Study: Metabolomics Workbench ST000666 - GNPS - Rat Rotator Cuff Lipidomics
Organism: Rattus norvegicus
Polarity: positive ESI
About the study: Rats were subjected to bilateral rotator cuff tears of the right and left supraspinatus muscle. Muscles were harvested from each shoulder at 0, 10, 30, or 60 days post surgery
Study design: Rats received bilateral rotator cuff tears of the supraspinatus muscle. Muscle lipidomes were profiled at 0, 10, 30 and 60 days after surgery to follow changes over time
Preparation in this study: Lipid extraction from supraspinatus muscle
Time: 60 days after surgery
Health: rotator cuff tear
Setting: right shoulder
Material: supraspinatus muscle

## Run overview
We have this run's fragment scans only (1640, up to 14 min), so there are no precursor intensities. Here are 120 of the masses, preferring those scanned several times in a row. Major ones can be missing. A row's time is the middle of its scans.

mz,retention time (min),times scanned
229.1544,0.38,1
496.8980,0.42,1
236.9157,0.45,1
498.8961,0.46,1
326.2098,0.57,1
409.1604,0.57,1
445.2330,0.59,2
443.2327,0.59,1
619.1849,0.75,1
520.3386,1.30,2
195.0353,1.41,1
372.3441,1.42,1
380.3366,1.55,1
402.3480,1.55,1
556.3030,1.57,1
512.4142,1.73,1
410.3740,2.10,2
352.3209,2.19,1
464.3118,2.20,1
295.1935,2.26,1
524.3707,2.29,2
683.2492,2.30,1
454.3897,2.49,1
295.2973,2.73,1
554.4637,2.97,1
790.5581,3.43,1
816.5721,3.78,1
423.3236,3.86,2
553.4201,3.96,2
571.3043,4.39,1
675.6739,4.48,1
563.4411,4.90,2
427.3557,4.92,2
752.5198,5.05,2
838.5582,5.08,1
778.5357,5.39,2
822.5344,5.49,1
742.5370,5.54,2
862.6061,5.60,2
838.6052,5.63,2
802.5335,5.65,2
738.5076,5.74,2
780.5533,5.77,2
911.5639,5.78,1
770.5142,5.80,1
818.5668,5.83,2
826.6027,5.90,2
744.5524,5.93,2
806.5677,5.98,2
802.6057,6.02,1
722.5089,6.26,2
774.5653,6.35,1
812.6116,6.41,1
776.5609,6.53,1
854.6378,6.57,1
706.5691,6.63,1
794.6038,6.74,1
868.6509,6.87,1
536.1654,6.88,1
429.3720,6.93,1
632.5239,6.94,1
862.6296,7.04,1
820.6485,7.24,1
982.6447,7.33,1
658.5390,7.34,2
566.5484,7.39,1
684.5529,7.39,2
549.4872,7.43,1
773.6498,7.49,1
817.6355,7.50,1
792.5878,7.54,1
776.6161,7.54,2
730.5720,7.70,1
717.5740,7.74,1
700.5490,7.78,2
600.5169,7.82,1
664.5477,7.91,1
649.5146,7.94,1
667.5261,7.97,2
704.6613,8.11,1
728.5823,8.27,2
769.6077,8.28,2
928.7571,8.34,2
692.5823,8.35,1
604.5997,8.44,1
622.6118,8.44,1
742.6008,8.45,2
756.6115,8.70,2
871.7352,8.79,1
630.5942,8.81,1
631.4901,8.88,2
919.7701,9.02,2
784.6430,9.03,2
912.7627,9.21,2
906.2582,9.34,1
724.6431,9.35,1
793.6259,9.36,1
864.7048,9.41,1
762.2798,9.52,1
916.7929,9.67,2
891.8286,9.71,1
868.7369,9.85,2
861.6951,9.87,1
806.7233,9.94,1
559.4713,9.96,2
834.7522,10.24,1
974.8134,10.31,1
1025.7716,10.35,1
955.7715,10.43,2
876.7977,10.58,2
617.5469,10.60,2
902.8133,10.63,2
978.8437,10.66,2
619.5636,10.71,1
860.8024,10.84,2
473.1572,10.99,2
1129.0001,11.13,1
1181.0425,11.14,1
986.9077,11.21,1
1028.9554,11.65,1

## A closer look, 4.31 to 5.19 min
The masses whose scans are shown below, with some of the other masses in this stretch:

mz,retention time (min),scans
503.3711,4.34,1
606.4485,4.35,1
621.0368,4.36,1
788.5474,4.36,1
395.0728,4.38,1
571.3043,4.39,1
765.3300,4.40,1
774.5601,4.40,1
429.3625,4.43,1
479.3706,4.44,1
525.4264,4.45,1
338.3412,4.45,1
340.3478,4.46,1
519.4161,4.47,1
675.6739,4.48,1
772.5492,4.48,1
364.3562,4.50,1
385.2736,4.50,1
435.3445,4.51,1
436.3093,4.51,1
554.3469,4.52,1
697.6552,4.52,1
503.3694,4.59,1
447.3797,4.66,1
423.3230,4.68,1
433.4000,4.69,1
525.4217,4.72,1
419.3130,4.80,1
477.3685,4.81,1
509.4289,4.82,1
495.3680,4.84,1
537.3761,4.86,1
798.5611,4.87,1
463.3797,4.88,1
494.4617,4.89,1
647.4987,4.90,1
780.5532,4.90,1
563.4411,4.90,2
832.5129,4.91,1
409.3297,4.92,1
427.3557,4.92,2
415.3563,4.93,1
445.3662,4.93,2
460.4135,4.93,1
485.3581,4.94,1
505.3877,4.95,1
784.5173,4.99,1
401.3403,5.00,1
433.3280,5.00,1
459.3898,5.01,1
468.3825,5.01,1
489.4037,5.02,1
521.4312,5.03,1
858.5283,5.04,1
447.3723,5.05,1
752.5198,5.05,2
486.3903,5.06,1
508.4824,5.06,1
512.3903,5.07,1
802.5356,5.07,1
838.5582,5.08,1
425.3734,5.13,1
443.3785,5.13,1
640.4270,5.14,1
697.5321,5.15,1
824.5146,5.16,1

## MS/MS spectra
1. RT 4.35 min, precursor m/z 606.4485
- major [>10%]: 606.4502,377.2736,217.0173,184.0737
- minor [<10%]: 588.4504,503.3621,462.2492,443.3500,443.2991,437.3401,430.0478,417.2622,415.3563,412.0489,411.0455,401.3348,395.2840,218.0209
Lipid: LPC 24:1 (C32H64NO7P, [M+H]+). The chain is known only by its carbons and double bonds.
Assigned peaks:
- 184.0737 C5H15NO4P+
- 437.3401 C23H50O5P+
- 443.3500 C29H47O3+
- 606.4502 C32H65NO7P+ (precursor)

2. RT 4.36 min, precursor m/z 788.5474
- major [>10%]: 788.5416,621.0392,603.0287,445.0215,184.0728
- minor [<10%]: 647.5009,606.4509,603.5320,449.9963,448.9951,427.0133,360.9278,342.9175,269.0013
Ion formula C42H79NO10P+; adduct and structure open. A better scan would help confirm this.

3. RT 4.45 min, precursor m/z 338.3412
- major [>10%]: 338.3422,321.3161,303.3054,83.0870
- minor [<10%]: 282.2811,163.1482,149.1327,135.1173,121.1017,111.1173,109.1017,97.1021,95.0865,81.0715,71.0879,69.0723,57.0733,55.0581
Ion formula C22H44NO+; adduct and structure open.
Assigned peaks:
- 95.0865 C7H11+
- 97.1021 C7H13+
- 109.1017 C8H13+
- 111.1173 C8H15+
- 121.1017 C9H13+
- 135.1173 C10H15+
- 149.1327 C11H17+
- 163.1482 C12H19+
- 282.2811 C18H36NO+ (loss of C4H8)
- 303.3054 C22H39+ (loss of H2O + NH3)
- 321.3161 C22H41O+ (loss of NH3)
- 338.3422 C22H44NO+ (precursor)

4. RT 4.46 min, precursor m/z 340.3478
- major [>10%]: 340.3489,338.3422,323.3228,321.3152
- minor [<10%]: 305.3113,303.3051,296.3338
Neutral losses: NH3 to 323.3228, H2O + NH3 to 305.3113.

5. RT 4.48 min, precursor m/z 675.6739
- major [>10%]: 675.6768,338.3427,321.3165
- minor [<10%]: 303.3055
Ion formula C44H87N2O2+; adduct and structure open.
Assigned peaks:
- 303.3055 C22H39+
- 321.3165 C22H41O+
- 338.3427 C22H44NO+
- 675.6768 C44H87N2O2+ (precursor)

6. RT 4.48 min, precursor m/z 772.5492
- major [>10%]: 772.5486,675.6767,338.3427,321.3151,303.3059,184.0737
Tentatively the lipid PC 34:3;O (C42H78NO9P, [M+H]+). A better scan would help confirm this.
Assigned peaks:
- 184.0737 C5H15NO4P+
- 303.3059 C22H39+
- 321.3151 C22H41O+
- 338.3427 C22H44NO+
- 772.5486 C42H79NO9P+ (precursor)

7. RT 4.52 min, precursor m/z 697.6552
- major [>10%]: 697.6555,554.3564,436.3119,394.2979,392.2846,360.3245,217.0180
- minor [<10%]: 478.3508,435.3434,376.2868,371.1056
Ion formula C44H86N2NaO2+; adduct and structure open. Another ion of the same compound would help confirm this. Some main peaks are unassigned, so the spectrum may be mixed.

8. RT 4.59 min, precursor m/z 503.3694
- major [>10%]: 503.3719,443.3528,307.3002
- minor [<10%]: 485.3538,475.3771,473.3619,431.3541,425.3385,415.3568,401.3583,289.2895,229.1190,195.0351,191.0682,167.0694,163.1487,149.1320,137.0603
Ion formula C31H51O5+; adduct and structure open.
Assigned peaks:
- 137.0603 C8H9O2+
- 149.1320 C11H17+
- 163.1487 C12H19+
- 289.2895 C21H37+
- 307.3002 C21H39O+
- 415.3568 C28H47O2+ (loss of C3H4O3)
- 431.3541 C28H47O3+ (loss of C3H4O2)
- 443.3528 C29H47O3+ (loss of C2H4O2)
- 473.3619 C30H49O4+ (loss of CH2O)
- 475.3771 C30H51O4+ (loss of CO)
- 503.3719 C31H51O5+ (precursor)

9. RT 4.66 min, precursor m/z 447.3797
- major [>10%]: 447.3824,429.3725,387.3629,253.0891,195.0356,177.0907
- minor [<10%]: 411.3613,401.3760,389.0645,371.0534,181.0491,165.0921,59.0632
C29H51O3+; most likely C29H50O3 as [M+H]+. No structure assigned.

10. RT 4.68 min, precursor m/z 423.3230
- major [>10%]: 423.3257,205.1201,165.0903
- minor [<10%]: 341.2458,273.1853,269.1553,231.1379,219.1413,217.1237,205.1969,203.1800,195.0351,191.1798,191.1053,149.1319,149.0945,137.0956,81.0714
Ion formula C29H43O2+; adduct and structure open.
Assigned peaks:
- 137.0956 C9H13O+
- 149.1319 C11H17+
- 165.0903 C10H13O2+
- 191.1798 C14H23+
- 203.1800 C15H23+
- 217.1237 C14H17O2+
- 231.1379 C15H19O2+
- 269.1553 C18H21O2+
- 273.1853 C18H25O2+
- 423.3257 C29H43O2+ (precursor)
Possible structures (probability):
- Vatiquinone, CC(C)=CCCC(C)=CCCC(C)=CCCC(C)(O)CCC1=C(C)C(=O)C(C)=C(C)C1=O as [M+H-H2O]+: 22%
- CC(C)=CCCC(C)=CC=CC(C)=CCCC1(C)CCc2c(C)c(O)c(C)c(C)c2O1 as [M+H]+: 14%
- other: 64%

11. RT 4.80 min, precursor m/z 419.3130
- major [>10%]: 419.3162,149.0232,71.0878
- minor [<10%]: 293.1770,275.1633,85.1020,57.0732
Likely Diisononyl phthalate, CC(C)CCCCCCOC(=O)c1ccccc1C(=O)OCCCCCCC(C)C or a close isomer (C26H42O4, [M+H]+).
Assigned peaks:
- 85.1020 C6H13+
- 149.0232 C8H5O3+
- 275.1633 C17H23O3+
- 419.3162 C26H43O4+ (precursor)

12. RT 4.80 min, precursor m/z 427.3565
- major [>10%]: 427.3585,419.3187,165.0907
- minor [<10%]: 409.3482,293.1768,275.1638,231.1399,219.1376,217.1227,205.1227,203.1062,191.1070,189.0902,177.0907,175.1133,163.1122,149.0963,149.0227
Best ion formula, uncertain: C29H47O2+.
Assigned peaks:
- 149.0963 C10H13O+
- 163.1122 C11H15O+
- 165.0907 C10H13O2+
- 177.0907 C11H13O2+
- 189.0902 C12H13O2+
- 191.1070 C12H15O2+
- 203.1062 C13H15O2+
- 205.1227 C13H17O2+
- 217.1227 C14H17O2+
- 219.1376 C14H19O2+
- 409.3482 C29H45O+ (loss of H2O)
- 427.3585 C29H47O2+ (precursor)
Possible structures (probability):
- CC(C)=CCCC(C)=CCCC(C)CCCC1(C)CCc2c(C)c(O)c(C)c(C)c2O1 as [M+H]+: 28%
- Cc1c(C)c2c(c(C=O)c1O)CCC(C)(CCCC(C)CCCC(C)CCCC(C)C)O2 as [M+H-H2O]+: 4%
- Cc1c(C)c2c(c(C)c1O)CC(=O)C(C)(CCCC(C)CCCC(C)CCCC(C)C)O2 as [M+H-H2O]+: 4%
- C=CC(C(C)CCC=C(C)CCCC(C)C)C1(C)CCc2c(C)c(O)c(C)c(C)c2O1 as [M+H]+: 3%
- other: 61%

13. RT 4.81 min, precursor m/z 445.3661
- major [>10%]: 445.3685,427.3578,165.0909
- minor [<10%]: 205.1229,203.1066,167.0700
Ion formula C29H49O3+; adduct and structure open. Likely class: Prenol lipids.
Assigned peaks:
- 165.0909 C10H13O2+
- 167.0700 C9H11O3+
- 203.1066 C13H15O2+
- 205.1229 C13H17O2+
- 427.3578 C29H47O2+ (loss of H2O)
- 445.3685 C29H49O3+ (precursor)

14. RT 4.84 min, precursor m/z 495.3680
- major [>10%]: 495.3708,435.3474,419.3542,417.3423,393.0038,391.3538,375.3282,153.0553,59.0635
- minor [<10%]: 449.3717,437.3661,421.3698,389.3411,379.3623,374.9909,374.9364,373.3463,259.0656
Neutral losses: C2H4O2 to 435.3474, C2H2O3 to 421.3698. Fragments with one fitting formula: 153.0553 C8H9O3+.

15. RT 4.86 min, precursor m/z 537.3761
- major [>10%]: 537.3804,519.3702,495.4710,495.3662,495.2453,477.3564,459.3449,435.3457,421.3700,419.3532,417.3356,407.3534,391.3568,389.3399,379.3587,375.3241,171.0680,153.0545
Neutral losses: C2H2O to 495.3662, C2H4O2 to 477.3564, C6H10O5 to 375.3241.

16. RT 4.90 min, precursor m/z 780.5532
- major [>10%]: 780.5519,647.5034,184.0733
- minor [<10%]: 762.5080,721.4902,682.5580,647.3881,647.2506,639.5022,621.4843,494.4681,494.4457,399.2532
C44H79NO8P+; most likely C44H78NO8P as [M+H]+. No structure assigned.
Assigned peaks:
- 184.0733 C5H15NO4P+
- 621.4843 C34H70O7P+
- 639.5022 C41H67O5+
- 682.5580 C40H77NO5P+ (loss of C4H2O3)
- 780.5519 C44H79NO8P+ (precursor)

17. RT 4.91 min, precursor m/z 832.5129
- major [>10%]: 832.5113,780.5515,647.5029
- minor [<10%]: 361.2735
PS 40:8, C46H74NO10P, [M+H]+; phosphatidylserine by its class-specific fragments. Sum composition; the individual chains are not resolved.
Assigned peaks:
- 361.2735 C23H37O3+
- 832.5113 C46H75NO10P+ (precursor)

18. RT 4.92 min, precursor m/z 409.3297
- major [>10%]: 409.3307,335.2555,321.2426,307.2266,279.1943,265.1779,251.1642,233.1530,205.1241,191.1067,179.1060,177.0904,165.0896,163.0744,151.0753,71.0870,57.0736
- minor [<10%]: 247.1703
No annotation.

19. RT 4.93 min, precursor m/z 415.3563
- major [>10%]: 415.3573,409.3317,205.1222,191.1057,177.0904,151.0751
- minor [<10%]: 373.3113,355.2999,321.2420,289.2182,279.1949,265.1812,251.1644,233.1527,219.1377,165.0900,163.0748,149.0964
Best ion formula, uncertain: C28H47O2+.
Assigned peaks:
- 149.0964 C10H13O+
- 151.0751 C9H11O2+
- 163.0748 C10H11O2+
- 177.0904 C11H13O2+
- 191.1057 C12H15O2+
- 205.1222 C13H17O2+
- 219.1377 C14H19O2+
- 233.1527 C15H21O2+
- 289.2182 C19H29O2+
- 355.2999 C25H39O+ (loss of C3H8O)
- 373.3113 C25H41O2+ (loss of C3H6)
- 415.3573 C28H47O2+ (precursor)

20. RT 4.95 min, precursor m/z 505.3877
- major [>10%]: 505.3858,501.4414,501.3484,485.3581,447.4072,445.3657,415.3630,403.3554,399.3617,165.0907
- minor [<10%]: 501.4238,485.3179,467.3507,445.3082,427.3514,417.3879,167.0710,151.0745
Best ion formula, uncertain: C31H53O5+.

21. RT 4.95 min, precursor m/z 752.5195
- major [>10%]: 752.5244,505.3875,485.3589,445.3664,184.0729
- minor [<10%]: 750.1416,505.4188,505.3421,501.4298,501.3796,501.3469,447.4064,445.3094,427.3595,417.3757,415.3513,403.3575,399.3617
Level 3: PC 34:5 | C42H74NO8P | [M+H]+. Sum composition; the individual chains are not resolved.
Assigned peaks:
- 184.0729 C5H15NO4P+
- 399.3617 C28H47O+
- 403.3575 C27H47O2+
- 417.3757 C28H49O2+
- 427.3595 C29H47O2+
- 445.3094 C24H46O5P+
- 445.3664 C29H49O3+
- 447.4064 C26H55O5+
- 485.3589 C24H54O7P+
- 501.3469 C31H50O3P+
- 501.4298 C33H57O3+
- 505.3421 C30H50O4P+
- 505.3875 C31H53O5+
- 752.5244 C42H75NO8P+ (precursor)

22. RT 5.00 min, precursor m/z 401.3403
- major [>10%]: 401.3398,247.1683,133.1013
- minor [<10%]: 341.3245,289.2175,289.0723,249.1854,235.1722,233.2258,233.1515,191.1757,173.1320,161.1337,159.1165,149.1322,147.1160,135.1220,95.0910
Ion formula C27H45O2+; adduct and structure open. Likely class: Steroids and steroid derivatives.
Assigned peaks:
- 133.1013 C10H13+
- 149.1322 C11H17+
- 159.1165 C12H15+
- 173.1320 C13H17+
- 233.2258 C17H29+
- 247.1683 C16H23O2+
- 249.1854 C16H25O2+
- 289.2175 C19H29O2+
- 401.3398 C27H45O2+ (precursor)
Possible structures (probability):
- cholest-5-ene-3beta,7alpha,26-triol, CC(CO)CCCC(C)C1CCC2C3C(O)C=C4CC(O)CCC4(C)C3CCC12C as [M+H-H2O]+: 27%
- Calcidiol, C=C1CCC(O)CC1=CC=C1CCCC2(C)C1CCC2C(C)CCCC(C)(C)O as [M+H]+: 9%
- 25-epoxycholesterol, CC(CCC1OC1(C)C)C1CCC2C3CC=C4CC(O)CCC4(C)C3CCC12C as [M+H]+: 8%
- other: 56%

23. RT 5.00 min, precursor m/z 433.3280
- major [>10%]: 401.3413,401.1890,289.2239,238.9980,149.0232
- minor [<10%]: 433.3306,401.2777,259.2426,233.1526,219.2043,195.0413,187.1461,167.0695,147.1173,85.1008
Best ion formula, uncertain: C27H45O4+. The call may need more than this one scan.

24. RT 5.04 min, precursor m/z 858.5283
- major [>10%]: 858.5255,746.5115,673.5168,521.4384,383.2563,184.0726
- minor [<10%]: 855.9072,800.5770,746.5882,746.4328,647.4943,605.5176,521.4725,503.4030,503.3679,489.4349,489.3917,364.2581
[M+H]+ of PS 42:9, C48H76NO10P (rule-based lipid annotation).
Assigned peaks:
- 489.3917 C31H53O4+
- 521.4384 C36H57O2+
- 746.5115 C43H73NO7P+
- 858.5255 C48H77NO10P+ (precursor)

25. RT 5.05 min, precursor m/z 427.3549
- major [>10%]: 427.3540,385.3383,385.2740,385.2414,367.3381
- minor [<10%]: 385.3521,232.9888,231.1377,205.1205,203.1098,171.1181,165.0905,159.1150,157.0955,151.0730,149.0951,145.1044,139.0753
Best ion formula, uncertain: C29H47O2+. Another ion of the same compound would help confirm this. Some main peaks are unassigned, so the spectrum may be mixed.

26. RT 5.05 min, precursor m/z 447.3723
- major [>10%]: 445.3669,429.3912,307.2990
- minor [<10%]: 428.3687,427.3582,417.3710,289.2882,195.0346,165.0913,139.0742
Best ion formula, uncertain: C29H49O3+. The selected precursor is its M+2 isotope peak.

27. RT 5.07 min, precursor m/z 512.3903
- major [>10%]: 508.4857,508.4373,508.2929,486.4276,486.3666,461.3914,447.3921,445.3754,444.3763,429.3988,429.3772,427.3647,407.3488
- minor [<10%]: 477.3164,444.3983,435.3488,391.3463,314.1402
Best ion formula, uncertain: C29H54NO6+. A better scan would help confirm this. Some main peaks are unassigned, so the spectrum may be mixed.

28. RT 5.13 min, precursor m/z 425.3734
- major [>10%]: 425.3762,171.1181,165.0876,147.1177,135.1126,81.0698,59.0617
Fragments with one fitting formula: 147.1177 C11H15+, 135.1126 C5H15N2O2+, 81.0698 C6H9+.

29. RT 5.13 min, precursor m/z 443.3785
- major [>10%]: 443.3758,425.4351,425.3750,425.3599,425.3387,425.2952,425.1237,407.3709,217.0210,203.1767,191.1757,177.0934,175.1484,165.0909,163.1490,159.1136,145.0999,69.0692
Fragments with one fitting formula: 163.1490 C12H19+, 69.0692 C5H9+.

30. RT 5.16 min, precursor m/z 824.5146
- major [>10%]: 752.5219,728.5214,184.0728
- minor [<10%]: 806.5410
Best ion formula, uncertain: C46H76NNaO8P+. Another ion of the same compound would help confirm this.

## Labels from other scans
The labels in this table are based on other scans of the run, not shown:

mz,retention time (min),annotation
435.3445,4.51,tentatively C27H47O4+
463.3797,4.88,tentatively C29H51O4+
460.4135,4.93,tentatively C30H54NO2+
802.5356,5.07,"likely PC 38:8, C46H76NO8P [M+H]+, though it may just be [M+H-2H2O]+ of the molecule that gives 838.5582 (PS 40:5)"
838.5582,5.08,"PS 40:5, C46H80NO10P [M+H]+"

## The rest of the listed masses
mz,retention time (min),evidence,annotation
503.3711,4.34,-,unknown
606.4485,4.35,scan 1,"LPC 24:1, C32H64NO7P [M+H]+"
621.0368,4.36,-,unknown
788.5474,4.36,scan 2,probably C42H79NO10P+
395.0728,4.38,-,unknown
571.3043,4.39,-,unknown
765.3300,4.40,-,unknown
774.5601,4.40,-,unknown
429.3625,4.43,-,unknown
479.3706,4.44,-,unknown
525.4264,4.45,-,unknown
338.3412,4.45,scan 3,C22H44NO+
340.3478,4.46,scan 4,unknown
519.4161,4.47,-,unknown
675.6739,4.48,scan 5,C44H87N2O2+
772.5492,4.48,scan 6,"tentatively PC 34:3;O, C42H78NO9P [M+H]+"
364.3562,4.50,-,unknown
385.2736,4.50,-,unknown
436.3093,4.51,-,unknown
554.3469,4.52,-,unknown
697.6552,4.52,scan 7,probably C44H86N2NaO2+ (the spectrum may be mixed)
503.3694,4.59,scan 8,C31H51O5+
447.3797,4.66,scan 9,probably C29H50O3 [M+H]+
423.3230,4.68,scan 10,C29H43O2+
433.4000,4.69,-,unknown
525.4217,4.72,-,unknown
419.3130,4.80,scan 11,"likely Diisononyl phthalate or an isomer, C26H42O4 [M+H]+, usually a lab contaminant"
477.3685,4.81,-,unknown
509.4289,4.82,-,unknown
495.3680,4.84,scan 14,unknown
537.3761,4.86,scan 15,unknown
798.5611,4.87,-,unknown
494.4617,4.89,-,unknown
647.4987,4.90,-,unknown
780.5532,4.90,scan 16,probably C44H78NO8P [M+H]+
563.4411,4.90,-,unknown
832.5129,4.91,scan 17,"PS 40:8, C46H74NO10P [M+H]+"
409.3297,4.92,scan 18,unknown
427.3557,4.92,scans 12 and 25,tentatively C29H47O2+
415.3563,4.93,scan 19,tentatively C28H47O2+
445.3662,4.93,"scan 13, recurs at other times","C29H49O3+ (perhaps background, or a peak's tail)"
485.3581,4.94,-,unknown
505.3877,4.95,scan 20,tentatively C31H53O5+
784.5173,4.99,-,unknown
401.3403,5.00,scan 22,C27H45O2+
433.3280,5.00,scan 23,tentatively C27H45O4+
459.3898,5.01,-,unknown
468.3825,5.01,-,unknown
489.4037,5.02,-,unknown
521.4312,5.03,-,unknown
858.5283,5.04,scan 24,"PS 42:9, C48H76NO10P [M+H]+"
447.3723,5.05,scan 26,perhaps an isotope peak of C29H49O3+
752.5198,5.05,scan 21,"PC 34:5, C42H74NO8P [M+H]+"
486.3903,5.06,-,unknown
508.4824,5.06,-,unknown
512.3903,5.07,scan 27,tentatively C29H54NO6+ (the spectrum may be mixed)
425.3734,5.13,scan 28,unknown
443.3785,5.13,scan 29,unknown
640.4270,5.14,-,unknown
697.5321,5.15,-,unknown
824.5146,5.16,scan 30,tentatively C46H76NNaO8P+